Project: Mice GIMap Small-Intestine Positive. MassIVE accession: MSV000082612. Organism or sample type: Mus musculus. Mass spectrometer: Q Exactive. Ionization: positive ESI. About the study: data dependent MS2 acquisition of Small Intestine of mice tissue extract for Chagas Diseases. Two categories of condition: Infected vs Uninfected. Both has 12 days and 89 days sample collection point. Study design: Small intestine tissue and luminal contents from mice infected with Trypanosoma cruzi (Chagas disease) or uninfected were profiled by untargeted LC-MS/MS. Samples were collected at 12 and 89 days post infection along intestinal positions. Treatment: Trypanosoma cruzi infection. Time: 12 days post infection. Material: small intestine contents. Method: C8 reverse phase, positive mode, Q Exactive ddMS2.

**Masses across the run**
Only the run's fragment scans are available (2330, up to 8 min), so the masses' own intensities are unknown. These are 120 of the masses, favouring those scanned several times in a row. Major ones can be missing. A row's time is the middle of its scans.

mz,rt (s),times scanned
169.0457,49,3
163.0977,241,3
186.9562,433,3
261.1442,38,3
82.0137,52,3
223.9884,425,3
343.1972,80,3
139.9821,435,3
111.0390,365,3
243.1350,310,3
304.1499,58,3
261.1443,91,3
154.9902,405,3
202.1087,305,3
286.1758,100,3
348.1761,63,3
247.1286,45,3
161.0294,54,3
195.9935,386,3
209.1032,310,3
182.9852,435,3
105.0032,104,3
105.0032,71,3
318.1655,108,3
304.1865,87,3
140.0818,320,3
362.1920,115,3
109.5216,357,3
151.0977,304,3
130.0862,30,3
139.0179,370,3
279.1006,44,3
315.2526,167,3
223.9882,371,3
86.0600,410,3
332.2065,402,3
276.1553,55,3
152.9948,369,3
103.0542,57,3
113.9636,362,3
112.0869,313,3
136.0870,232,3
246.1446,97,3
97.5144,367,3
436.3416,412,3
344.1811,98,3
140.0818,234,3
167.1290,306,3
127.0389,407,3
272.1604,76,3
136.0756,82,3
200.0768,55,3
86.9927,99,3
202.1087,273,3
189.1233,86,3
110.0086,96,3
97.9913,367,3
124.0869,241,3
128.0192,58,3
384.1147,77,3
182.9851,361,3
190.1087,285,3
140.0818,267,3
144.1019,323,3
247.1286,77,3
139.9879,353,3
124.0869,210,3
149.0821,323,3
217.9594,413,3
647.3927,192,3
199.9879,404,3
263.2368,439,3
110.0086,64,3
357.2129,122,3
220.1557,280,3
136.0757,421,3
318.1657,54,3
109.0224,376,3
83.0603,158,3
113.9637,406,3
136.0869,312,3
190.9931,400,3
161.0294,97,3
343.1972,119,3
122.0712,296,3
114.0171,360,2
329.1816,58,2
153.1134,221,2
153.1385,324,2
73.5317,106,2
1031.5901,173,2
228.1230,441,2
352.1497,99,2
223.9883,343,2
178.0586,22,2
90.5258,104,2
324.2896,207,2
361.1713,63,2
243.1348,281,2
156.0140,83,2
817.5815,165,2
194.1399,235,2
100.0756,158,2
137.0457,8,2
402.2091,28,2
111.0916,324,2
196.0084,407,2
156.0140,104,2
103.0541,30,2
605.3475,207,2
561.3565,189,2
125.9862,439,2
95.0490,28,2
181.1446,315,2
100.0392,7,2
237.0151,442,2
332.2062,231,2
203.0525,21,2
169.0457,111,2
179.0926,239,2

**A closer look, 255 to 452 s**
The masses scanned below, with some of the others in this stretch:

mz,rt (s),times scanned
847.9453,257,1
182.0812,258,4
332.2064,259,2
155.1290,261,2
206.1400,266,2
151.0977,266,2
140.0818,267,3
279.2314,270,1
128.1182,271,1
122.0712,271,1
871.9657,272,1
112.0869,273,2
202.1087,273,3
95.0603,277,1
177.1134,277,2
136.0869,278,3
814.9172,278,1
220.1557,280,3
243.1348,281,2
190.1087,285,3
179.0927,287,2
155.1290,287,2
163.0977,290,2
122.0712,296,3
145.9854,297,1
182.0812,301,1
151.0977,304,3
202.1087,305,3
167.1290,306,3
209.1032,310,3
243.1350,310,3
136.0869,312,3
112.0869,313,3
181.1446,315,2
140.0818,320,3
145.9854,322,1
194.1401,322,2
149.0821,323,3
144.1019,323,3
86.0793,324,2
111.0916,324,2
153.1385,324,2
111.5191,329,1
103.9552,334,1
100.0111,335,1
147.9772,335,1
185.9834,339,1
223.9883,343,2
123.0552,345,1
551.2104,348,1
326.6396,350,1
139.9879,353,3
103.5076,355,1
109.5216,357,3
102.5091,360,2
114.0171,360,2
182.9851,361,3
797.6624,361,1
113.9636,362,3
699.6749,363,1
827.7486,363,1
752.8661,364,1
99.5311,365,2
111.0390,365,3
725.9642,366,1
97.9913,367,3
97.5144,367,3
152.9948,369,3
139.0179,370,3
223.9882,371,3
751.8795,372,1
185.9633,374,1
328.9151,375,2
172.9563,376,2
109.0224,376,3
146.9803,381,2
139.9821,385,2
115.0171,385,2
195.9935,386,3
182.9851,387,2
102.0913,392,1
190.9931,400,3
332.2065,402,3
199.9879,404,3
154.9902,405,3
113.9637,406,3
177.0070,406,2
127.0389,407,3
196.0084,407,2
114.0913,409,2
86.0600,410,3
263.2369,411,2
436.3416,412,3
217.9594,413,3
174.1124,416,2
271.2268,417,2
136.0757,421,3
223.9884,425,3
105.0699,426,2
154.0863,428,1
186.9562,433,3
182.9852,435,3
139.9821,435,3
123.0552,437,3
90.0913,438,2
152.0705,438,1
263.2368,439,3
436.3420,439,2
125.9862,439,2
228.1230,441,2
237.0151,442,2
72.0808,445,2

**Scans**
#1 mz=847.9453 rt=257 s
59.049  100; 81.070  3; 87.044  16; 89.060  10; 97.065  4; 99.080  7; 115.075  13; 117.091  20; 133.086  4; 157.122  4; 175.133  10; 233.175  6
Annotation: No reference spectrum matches. Formula: undetermined. Fragments with one fitting formula: 117.091 C6H13O2+, 115.075 C6H11O2+, 99.080 C6H11O+, 89.060 C4H9O2+, 87.044 C4H7O2+, 59.049 C3H7O+.

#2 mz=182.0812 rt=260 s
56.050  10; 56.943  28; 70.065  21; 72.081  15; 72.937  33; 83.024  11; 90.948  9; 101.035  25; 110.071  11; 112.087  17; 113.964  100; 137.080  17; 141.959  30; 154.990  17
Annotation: Ion formula probably C9H12NO3+. Much of the strong signal is not assigned to this ion.

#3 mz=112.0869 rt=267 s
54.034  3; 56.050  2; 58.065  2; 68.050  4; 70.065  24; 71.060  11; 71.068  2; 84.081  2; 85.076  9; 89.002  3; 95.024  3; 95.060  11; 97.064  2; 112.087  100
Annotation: Ion formula C5H10N3+; adduct and structure open. Estimated probability 1.00.
Annotated peaks: 54.034: C3H4N+ (loss of C2H6N2); 56.050: C3H6N+ (loss of C2H4N2); 58.065: C3H8N+ (loss of C2H2N2); 68.050: C4H6N+ (loss of CH4N2); 70.065: C4H8N+ (loss of CH2N2); 71.060: C3H7N2+ (loss of C2H3N); 85.076: C4H9N2+ (loss of HCN); 95.060: C5H7N2+ (loss of NH3); 112.087: C5H10N3+ precursor

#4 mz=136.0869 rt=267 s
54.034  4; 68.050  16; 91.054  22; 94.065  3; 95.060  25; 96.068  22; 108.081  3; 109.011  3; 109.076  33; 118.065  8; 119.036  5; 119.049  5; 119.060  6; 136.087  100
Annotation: Ion formula C7H10N3+; adduct and structure open. Estimated probability 1.00.
Annotated peaks: 54.034: C3H4N+ (loss of C4H6N2); 68.050: C4H6N+ (loss of C3H4N2); 94.065: C6H8N+ (loss of CH2N2); 95.060: C5H7N2+ (loss of C2H3N); 109.076: C6H9N2+ (loss of HCN); 119.060: C7H7N2+ (loss of NH3); 136.087: C7H10N3+ precursor

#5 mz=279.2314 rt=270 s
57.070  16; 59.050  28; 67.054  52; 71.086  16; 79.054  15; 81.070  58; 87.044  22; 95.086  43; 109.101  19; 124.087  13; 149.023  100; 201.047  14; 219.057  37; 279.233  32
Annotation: Ion formula C18H31O2+; adduct and structure open. Estimated probability 0.99. Likely class: Fatty Acyls.
Annotated peaks: 57.070: C4H9+; 59.050: C3H7O+; 67.054: C5H7+; 71.086: C5H11+; 79.054: C6H7+; 81.070: C6H9+ (loss of C12H22O2); 87.044: C4H7O2+ (loss of C14H24); 95.086: C7H11+ (loss of C11H20O2); 109.101: C8H13+ (loss of C10H18O2); 279.233: C18H31O2+ precursor

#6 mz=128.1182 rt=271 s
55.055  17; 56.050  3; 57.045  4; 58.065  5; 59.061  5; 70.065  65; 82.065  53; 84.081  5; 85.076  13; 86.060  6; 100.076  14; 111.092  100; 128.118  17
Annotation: Ion C6H14N3+, likely [M+H]+ of C6H13N3; structure open. Estimated probability 0.89.
Annotated peaks: 55.055: C4H7+ (loss of C2H7N3); 58.065: C3H8N+ (loss of C3H6N2); 59.061: C2H7N2+ (loss of C4H7N); 70.065: C4H8N+ (loss of C2H6N2); 82.065: C5H8N+ (loss of CH6N2); 84.081: C5H10N+ (loss of CH4N2); 85.076: C4H9N2+ (loss of C2H5N); 111.092: C6H11N2+ (loss of NH3); 128.118: C6H14N3+ precursor
Candidates for C6H13N3 [M+H]+, with the chance of each: 2-(2-methyl-4,5-dihydroimidazol-1-yl)ethanamine, CC1=NCCN1CCN (23%); (2-methyl-1,4,5,6-tetrahydropyrimidin-6-yl)methanamine, CC1=NCCC(CN)N1 (6%); 2,6-dimethyl-1,4,5,6-tetrahydropyrimidin-4-amine, CC1=NC(N)CC(C)N1 (4%); none of these (67%)

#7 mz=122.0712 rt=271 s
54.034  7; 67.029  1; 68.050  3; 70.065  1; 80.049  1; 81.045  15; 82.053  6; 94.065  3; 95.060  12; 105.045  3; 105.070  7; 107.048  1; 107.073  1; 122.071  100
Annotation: Ion formula C6H8N3+; adduct and structure open. Estimated probability 1.00.
Annotated peaks: 54.034: C3H4N+ (loss of C3H4N2); 68.050: C4H6N+ (loss of C2H2N2); 80.049: C5H6N+ (loss of CH2N2); 81.045: C4H5N2+ (loss of C2H3N); 95.060: C5H7N2+ (loss of HCN); 105.045: C6H5N2+ (loss of NH3); 122.071: C6H8N3+ precursor

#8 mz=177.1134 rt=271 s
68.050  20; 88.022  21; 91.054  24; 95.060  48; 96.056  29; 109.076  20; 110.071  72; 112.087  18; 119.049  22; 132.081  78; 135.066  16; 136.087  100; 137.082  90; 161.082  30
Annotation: Ion formula probably C9H13N4+. Estimated probability 0.69.
Annotated peaks: 68.050: C4H6N+ (loss of C5H7N3); 91.054: C7H7+ (loss of C2H6N4); 95.060: C5H7N2+ (loss of C4H6N2); 96.056: C4H6N3+ (loss of C5H7N); 109.076: C6H9N2+ (loss of C3H4N2); 110.071: C5H8N3+ (loss of C4H5N); 112.087: C5H10N3+ (loss of C4H3N); 135.066: C6H7N4+ (loss of C3H6); 136.087: C7H10N3+ (loss of C2H3N); 137.082: C6H9N4+ (loss of C3H4); 161.082: C8H9N4+ (loss of CH4)

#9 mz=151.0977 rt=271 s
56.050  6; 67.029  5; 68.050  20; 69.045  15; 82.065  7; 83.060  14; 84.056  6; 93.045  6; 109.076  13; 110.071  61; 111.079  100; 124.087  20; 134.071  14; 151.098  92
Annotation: Ion formula C7H11N4+; adduct and structure open. Estimated probability 0.99.
Annotated peaks: 56.050: C3H6N+ (loss of C4H5N3); 67.029: C3H3N2+ (loss of C4H8N2); 68.050: C4H6N+ (loss of C3H5N3); 69.045: C3H5N2+ (loss of C4H6N2); 82.065: C5H8N+ (loss of C2H3N3); 83.060: C4H7N2+ (loss of C3H4N2); 84.056: C3H6N3+ (loss of C4H5N); 93.045: C5H5N2+ (loss of C2H6N2); 109.076: C6H9N2+ (loss of CH2N2); 110.071: C5H8N3+ (loss of C2H3N); 124.087: C6H10N3+ (loss of HCN); 134.071: C7H8N3+ (loss of NH3); 151.098: C7H11N4+ precursor

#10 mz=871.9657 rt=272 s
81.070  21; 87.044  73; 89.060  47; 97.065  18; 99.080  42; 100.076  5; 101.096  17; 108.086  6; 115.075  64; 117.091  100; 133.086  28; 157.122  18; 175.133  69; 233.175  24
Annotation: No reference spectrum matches. Formula: undetermined. Fragments with one fitting formula: 157.122 C9H17O2+, 133.086 C6H13O3+, 117.091 C6H13O2+, 115.075 C6H11O2+, 101.096 C6H13O+, 99.080 C6H11O+, 97.065 C6H9O+, 89.060 C4H9O2+, 87.044 C4H7O2+, 81.070 C6H9+. Possible markers: 133.086 (polyethylene glycol unit), 89.060 (polyethylene glycol unit).

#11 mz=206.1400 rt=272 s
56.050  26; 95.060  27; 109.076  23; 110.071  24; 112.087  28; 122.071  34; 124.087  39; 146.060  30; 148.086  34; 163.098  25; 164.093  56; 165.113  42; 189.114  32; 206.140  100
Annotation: Ion formula probably C10H16N5+. Estimated probability 0.80.
Annotated peaks: 56.050: C3H6N+ (loss of C7H10N4); 95.060: C5H7N2+ (loss of C5H9N3); 109.076: C6H9N2+ (loss of C4H7N3); 110.071: C5H8N3+ (loss of C5H8N2); 112.087: C5H10N3+ (loss of C5H6N2); 122.071: C6H8N3+ (loss of C4H8N2); 124.087: C6H10N3+ (loss of C4H6N2); 148.086: C8H10N3+ (loss of C2H6N2); 163.098: C8H11N4+ (loss of C2H5N); 164.093: C7H10N5+ (loss of C3H6); 165.113: C8H13N4+ (loss of C2H3N); 189.114: C10H13N4+ (loss of NH3); 206.140: C10H16N5+ precursor

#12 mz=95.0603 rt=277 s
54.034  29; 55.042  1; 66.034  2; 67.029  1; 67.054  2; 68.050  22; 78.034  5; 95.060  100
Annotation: Ion formula C5H7N2+; adduct and structure open. Estimated probability 1.00.
Annotated peaks: 54.034: C3H4N+ (loss of C2H3N); 66.034: C4H4N+ (loss of CH3N); 67.029: C3H3N2+ (loss of C2H4); 68.050: C4H6N+ (loss of HCN); 78.034: C5H4N+ (loss of NH3); 95.060: C5H7N2+ precursor

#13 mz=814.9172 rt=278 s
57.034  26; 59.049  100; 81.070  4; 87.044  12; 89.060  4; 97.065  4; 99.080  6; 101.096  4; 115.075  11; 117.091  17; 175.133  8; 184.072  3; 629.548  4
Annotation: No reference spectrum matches. Formula: undetermined. Fragments with one fitting formula: 117.091 C6H13O2+, 115.075 C6H11O2+, 99.080 C6H11O+, 87.044 C4H7O2+, 59.049 C3H7O+, 57.034 C3H5O+.

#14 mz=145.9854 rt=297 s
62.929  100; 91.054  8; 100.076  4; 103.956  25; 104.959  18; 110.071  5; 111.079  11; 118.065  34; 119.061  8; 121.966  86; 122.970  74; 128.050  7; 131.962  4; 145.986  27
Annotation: Reads as inorganic or metal-containing ion. Estimated probability 0.80.

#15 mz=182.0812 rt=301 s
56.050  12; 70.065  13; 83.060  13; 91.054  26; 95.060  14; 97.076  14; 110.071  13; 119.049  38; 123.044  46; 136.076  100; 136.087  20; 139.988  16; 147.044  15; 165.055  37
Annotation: Likely Tyrosine, NC(Cc1ccc(O)cc1)C(=O)O (C9H11NO3, [M+H]+). Estimated probability 0.79. Likely class: Carboxylic acids and derivatives.
Annotated peaks: 56.050: C3H6N+ (loss of C6H6O3); 70.065: C4H8N+ (loss of C5H4O3); 91.054: C7H7+ benzyl/tropylium; 119.049: C8H7O+ (loss of CH5NO2); 123.044: C7H7O2+ (loss of C2H5NO); 136.076: C8H10NO+ tyrosine immonium; 147.044: C9H7O2+ (loss of H2O + NH3); 165.055: C9H9O3+ (loss of NH3)
Candidates for C9H11NO3 [M+H]+, with the chance of each: Tyrosine, NC(Cc1ccc(O)cc1)C(=O)O (79%); none of these (21%)

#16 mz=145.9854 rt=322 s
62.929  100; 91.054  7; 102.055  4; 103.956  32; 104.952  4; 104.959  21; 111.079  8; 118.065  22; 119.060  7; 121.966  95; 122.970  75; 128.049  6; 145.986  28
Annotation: Reads as inorganic or metal-containing ion. Estimated probability 0.80.

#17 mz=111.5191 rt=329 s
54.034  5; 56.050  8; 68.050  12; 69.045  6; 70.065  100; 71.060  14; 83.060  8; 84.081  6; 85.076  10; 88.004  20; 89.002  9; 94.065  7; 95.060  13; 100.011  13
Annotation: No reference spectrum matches. Formula: undetermined.

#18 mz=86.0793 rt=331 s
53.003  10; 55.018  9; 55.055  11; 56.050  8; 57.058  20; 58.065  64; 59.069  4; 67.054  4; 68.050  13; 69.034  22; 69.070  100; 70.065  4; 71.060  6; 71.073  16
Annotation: Ion formula probably C4H9N2+. The selected precursor is its M+1 isotope peak.

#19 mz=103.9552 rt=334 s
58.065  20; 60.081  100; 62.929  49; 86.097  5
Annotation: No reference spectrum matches. Formula: undetermined.

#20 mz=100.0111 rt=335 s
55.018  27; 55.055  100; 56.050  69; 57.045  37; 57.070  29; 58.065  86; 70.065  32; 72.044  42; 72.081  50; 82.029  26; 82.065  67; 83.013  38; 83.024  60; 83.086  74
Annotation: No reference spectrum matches. Formula: undetermined.

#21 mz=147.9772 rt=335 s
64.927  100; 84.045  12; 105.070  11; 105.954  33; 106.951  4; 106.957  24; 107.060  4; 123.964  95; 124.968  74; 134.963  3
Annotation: Reads as inorganic or metal-containing ion. Estimated probability 0.80.

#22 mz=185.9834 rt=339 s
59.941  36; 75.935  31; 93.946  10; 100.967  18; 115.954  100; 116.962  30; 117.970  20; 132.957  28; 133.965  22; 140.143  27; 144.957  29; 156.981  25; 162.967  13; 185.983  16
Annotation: Reads as inorganic or metal-containing ion. This scan alone may not settle the call. Estimated probability 0.78.

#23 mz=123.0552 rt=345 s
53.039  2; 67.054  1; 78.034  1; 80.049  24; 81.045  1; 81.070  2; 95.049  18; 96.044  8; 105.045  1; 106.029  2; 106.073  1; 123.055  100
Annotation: Tentatively Nicotinamide, NC(=O)c1cccnc1 or a related isomer (C6H6N2O, [M+H]+). Estimated probability 0.67. Likely class: Pyridines and derivatives.
Annotated peaks: 53.039: C4H5+ (loss of C2H2N2O); 67.054: C5H7+ (loss of CN2O); 78.034: C5H4N+ (loss of CH3NO); 80.049: C5H6N+ (loss of HNCO); 81.045: C4H5N2+ (loss of C2H2O); 96.044: C5H6NO+ (loss of HCN); 106.029: C6H4NO+ (loss of NH3); 123.055: C6H7N2O+ precursor
Candidates for C6H6N2O [M+H]+, with the chance of each: Nicotinamide, NC(=O)c1cccnc1 (41%); none of these (59%)

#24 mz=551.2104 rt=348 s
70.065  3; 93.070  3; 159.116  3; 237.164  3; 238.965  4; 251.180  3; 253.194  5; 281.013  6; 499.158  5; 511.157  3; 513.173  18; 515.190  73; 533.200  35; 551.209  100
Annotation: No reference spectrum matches. Formula: undetermined. Losses from the precursor: H2O to 533.200, 2 H2O to 515.190.

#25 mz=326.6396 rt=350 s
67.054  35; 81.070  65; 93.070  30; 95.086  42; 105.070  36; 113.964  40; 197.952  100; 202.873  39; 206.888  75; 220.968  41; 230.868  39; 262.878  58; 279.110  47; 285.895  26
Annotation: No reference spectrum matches. Formula: undetermined. Fragments with one fitting formula: 105.070 C8H9+, 95.086 C7H11+, 93.070 C7H9+, 81.070 C6H9+, 67.054 C5H7+.

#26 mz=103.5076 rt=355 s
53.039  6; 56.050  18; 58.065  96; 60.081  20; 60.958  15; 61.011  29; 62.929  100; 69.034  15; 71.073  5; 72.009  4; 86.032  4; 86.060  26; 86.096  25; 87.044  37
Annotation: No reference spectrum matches. Formula: undetermined.

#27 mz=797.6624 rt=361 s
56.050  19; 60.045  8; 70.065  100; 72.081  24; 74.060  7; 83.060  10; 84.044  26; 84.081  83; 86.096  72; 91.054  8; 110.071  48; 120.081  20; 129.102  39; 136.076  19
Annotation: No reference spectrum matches. Formula: undetermined. Fragments with one fitting formula: 136.076 C8H10NO+, 129.102 C6H13N2O+, 120.081 C8H10N+, 110.071 C5H8N3+, 91.054 C7H7+, 86.096 C5H12N+, 84.081 C5H10N+, 84.044 C4H6NO+, 83.060 C4H7N2+, 74.060 C3H8NO+, 72.081 C4H10N+, 70.065 C4H8N+, 60.045 C2H6NO+, 56.050 C3H6N+. Possible markers: 136.076 (tyrosine immonium), 120.081 (phenylalanine immonium), 110.071 (histidine immonium).

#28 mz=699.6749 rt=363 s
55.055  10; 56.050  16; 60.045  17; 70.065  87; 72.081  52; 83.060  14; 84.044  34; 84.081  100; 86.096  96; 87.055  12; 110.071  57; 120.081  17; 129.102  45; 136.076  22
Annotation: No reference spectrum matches. Candidate ion formulas, none certain: C46H87N2O2+, score 0.44. Fragments with one fitting formula: 136.076 C8H10NO+, 129.102 C6H13N2O+, 120.081 C8H10N+, 110.071 C5H8N3+, 87.055 C3H7N2O+, 86.096 C5H12N+, 84.081 C5H10N+, 84.044 C4H6NO+, 83.060 C4H7N2+, 72.081 C4H10N+, 70.065 C4H8N+, 60.045 C2H6NO+, 56.050 C3H6N+, 55.055 C4H7+. Possible markers: 136.076 (tyrosine immonium), 120.081 (phenylalanine immonium), 110.071 (histidine immonium).

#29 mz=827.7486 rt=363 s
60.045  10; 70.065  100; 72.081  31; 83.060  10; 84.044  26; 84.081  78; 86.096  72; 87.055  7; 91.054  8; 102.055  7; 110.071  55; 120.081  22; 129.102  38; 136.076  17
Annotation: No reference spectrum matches. Formula: undetermined. Fragments with one fitting formula: 136.076 C8H10NO+, 129.102 C6H13N2O+, 120.081 C8H10N+, 110.071 C5H8N3+, 102.055 C4H8NO2+, 91.054 C7H7+, 87.055 C3H7N2O+, 86.096 C5H12N+, 84.081 C5H10N+, 84.044 C4H6NO+, 83.060 C4H7N2+, 72.081 C4H10N+, 70.065 C4H8N+, 60.045 C2H6NO+. Possible markers: 136.076 (tyrosine immonium), 120.081 (phenylalanine immonium), 110.071 (histidine immonium).

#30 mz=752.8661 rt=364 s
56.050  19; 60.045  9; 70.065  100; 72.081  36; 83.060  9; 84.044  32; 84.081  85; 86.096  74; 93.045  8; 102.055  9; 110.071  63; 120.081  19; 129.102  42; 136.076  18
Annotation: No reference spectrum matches. Formula: undetermined. Fragments with one fitting formula: 136.076 C8H10NO+, 129.102 C6H13N2O+, 120.081 C8H10N+, 110.071 C5H8N3+, 102.055 C4H8NO2+, 93.045 C5H5N2+, 86.096 C5H12N+, 84.081 C5H10N+, 84.044 C4H6NO+, 83.060 C4H7N2+, 72.081 C4H10N+, 70.065 C4H8N+, 60.045 C2H6NO+, 56.050 C3H6N+. Possible markers: 136.076 (tyrosine immonium), 120.081 (phenylalanine immonium), 110.071 (histidine immonium).

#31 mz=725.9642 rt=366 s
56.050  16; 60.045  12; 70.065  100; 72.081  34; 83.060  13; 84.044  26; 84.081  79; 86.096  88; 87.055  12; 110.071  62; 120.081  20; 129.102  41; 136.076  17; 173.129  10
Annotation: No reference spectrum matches. Formula: undetermined. Fragments with one fitting formula: 173.129 C8H17N2O2+, 136.076 C8H10NO+, 129.102 C6H13N2O+, 120.081 C8H10N+, 110.071 C5H8N3+, 87.055 C3H7N2O+, 86.096 C5H12N+, 84.081 C5H10N+, 84.044 C4H6NO+, 83.060 C4H7N2+, 72.081 C4H10N+, 70.065 C4H8N+, 60.045 C2H6NO+, 56.050 C3H6N+. Possible markers: 136.076 (tyrosine immonium), 120.081 (phenylalanine immonium), 110.071 (histidine immonium).

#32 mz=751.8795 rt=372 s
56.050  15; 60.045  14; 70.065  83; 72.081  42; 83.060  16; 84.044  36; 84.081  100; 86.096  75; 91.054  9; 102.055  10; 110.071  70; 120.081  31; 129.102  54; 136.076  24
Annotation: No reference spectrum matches. Formula: undetermined. Fragments with one fitting formula: 136.076 C8H10NO+, 129.102 C6H13N2O+, 120.081 C8H10N+, 110.071 C5H8N3+, 102.055 C4H8NO2+, 91.054 C7H7+, 86.096 C5H12N+, 84.081 C5H10N+, 84.044 C4H6NO+, 83.060 C4H7N2+, 72.081 C4H10N+, 70.065 C4H8N+, 60.045 C2H6NO+, 56.050 C3H6N+. Possible markers: 136.076 (tyrosine immonium), 120.081 (phenylalanine immonium), 110.071 (histidine immonium).

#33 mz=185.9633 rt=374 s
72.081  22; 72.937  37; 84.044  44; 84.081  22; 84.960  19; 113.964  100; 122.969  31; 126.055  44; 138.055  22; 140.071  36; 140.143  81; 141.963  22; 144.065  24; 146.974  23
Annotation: Reads as inorganic or metal-containing ion. This scan alone may not settle the call. Estimated probability 0.78.

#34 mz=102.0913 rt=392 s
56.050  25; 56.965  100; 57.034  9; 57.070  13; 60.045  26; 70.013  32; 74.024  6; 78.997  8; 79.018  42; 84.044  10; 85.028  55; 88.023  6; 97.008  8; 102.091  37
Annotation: Ion formula C5H12NO+; adduct and structure open. Much of the strong signal is not assigned to this ion.

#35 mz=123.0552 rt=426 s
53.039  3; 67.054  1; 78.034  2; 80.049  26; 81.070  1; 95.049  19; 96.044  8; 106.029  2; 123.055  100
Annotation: Tentatively Nicotinamide, NC(=O)c1cccnc1 or a related isomer (C6H6N2O, [M+H]+). Estimated probability 0.67. Likely class: Pyridines and derivatives.
Annotated peaks: 53.039: C4H5+ (loss of C2H2N2O); 67.054: C5H7+ (loss of CN2O); 78.034: C5H4N+ (loss of CH3NO); 80.049: C5H6N+ (loss of HNCO); 96.044: C5H6NO+ (loss of HCN); 106.029: C6H4NO+ (loss of NH3); 123.055: C6H7N2O+ precursor
Candidates for C6H6N2O [M+H]+, with the chance of each: Nicotinamide, NC(=O)c1cccnc1 (41%); none of these (59%)

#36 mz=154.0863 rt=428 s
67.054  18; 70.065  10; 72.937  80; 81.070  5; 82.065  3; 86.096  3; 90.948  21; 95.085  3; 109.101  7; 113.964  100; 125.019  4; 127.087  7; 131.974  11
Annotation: Ion formula probably C8H12NO2+. The call may need more than this one scan. Much of the strong signal is not assigned to this ion.

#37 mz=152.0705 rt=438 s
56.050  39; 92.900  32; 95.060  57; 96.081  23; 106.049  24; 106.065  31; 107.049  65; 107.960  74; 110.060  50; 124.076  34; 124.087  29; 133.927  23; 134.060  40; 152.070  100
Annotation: Ion C8H10NO2+, likely [M+H]+ of C8H9NO2; structure open. Estimated probability 0.76.
Annotated peaks: 56.050: C3H6N+ (loss of C5H4O2); 96.081: C6H10N+ (loss of C2O2); 106.065: C7H8N+ (loss of CH2O2); 107.049: C7H7O+ (loss of CH3NO); 110.060: C6H8NO+ (loss of C2H2O); 124.076: C7H10NO+ (loss of CO); 134.060: C8H8NO+ (loss of H2O); 152.070: C8H10NO2+ precursor
Candidates, with the chance of each: 4,5,6,7-tetrahydroisoindole-1,3-dione, O=C1NC(=O)C2=C1CCCC2 as [M+H]+ (5%); Norepinephrine, NCC(O)c1ccc(O)c(O)c1 as [M+H-H2O]+ (5%); none of these (90%)

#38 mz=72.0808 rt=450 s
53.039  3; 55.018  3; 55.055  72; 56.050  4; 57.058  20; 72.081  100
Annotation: Ion formula C4H10N+; adduct and structure open. May be an in-source fragment. Estimated probability 1.00.
Annotated peaks: 55.055: C4H7+ (loss of NH3); 56.050: C3H6N+ (loss of CH4); 72.081: C4H10N+ precursor

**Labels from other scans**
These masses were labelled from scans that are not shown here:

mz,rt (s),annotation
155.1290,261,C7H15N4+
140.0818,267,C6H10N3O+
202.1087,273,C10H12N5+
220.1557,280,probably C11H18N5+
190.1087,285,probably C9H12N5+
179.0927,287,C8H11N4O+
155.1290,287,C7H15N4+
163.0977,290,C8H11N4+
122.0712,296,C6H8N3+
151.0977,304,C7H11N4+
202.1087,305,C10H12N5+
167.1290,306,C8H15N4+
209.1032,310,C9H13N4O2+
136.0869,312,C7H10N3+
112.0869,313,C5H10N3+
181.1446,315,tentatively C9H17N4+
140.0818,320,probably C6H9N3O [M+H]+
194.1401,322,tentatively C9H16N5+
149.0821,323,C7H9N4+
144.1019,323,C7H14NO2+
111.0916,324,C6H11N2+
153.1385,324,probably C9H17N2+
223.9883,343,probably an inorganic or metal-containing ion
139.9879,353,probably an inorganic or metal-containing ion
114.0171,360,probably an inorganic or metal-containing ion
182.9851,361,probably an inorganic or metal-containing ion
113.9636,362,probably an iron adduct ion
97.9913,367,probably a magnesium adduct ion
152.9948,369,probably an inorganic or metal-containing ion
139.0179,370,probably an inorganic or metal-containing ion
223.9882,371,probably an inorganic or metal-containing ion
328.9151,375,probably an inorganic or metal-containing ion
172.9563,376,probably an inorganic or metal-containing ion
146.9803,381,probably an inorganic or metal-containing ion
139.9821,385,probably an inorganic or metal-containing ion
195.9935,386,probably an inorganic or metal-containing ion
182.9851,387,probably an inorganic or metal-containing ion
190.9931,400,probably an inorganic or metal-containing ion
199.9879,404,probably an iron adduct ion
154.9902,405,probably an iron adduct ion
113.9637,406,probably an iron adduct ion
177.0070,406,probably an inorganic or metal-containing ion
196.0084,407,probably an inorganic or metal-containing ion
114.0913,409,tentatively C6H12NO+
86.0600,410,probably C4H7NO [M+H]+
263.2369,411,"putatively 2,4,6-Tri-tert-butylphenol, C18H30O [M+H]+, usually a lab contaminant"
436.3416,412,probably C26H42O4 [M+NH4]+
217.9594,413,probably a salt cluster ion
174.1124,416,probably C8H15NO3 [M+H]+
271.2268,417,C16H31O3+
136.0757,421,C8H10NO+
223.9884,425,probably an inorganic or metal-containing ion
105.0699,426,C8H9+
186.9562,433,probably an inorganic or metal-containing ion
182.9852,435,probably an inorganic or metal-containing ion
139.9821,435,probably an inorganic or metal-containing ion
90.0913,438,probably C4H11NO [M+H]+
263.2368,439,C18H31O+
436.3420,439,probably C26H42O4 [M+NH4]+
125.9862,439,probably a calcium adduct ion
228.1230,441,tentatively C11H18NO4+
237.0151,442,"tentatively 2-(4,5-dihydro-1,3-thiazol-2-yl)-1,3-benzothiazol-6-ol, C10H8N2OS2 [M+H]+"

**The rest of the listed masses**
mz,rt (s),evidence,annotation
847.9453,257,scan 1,unassigned
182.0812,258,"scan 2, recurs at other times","tentatively C9H12NO3+ (the spectrum may be mixed) (perhaps background, or a peak's tail)"
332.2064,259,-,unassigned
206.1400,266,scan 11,tentatively C10H16N5+
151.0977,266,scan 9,C7H11N4+
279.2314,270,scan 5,C18H31O2+
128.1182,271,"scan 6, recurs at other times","probably C6H13N3 [M+H]+ (perhaps background, or a peak's tail)"
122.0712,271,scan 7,C6H8N3+
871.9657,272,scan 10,unassigned
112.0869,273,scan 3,C5H10N3+
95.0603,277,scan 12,C5H7N2+
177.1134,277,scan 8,tentatively C9H13N4+
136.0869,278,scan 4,C7H10N3+
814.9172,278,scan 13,unassigned
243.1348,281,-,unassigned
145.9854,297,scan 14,probably an inorganic or metal-containing ion
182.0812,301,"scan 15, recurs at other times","likely Tyrosine, C9H11NO3 [M+H]+ (perhaps background, or a peak's tail)"
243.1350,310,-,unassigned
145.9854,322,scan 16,probably an inorganic or metal-containing ion
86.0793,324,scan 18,perhaps an isotope peak of C4H9N2+
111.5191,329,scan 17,unassigned
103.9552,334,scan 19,unassigned
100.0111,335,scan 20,unassigned
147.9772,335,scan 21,probably an inorganic or metal-containing ion
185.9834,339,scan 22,probably an inorganic or metal-containing ion
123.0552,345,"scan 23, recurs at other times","tentatively Nicotinamide or an isomer, C6H6N2O [M+H]+ (perhaps background, or a peak's tail)"
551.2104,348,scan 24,unassigned
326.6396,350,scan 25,unassigned
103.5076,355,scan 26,unassigned
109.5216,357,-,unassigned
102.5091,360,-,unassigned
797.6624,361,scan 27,unassigned
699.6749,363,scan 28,unassigned
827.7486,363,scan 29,unassigned
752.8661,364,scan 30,unassigned
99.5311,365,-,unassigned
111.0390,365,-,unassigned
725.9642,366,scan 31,unassigned
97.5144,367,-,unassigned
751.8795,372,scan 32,unassigned
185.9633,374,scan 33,probably an inorganic or metal-containing ion
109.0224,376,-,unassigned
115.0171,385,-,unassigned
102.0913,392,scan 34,probably C5H12NO+ (the spectrum may be mixed)
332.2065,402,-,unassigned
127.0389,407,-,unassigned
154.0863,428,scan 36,tentatively C8H12NO2+ (the spectrum may be mixed)
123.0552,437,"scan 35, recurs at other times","tentatively Nicotinamide or an isomer, C6H6N2O [M+H]+ (perhaps background, or a peak's tail)"
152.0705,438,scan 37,probably C8H9NO2 [M+H]+
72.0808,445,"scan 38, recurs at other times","C4H10N+ (perhaps background, or a peak's tail)"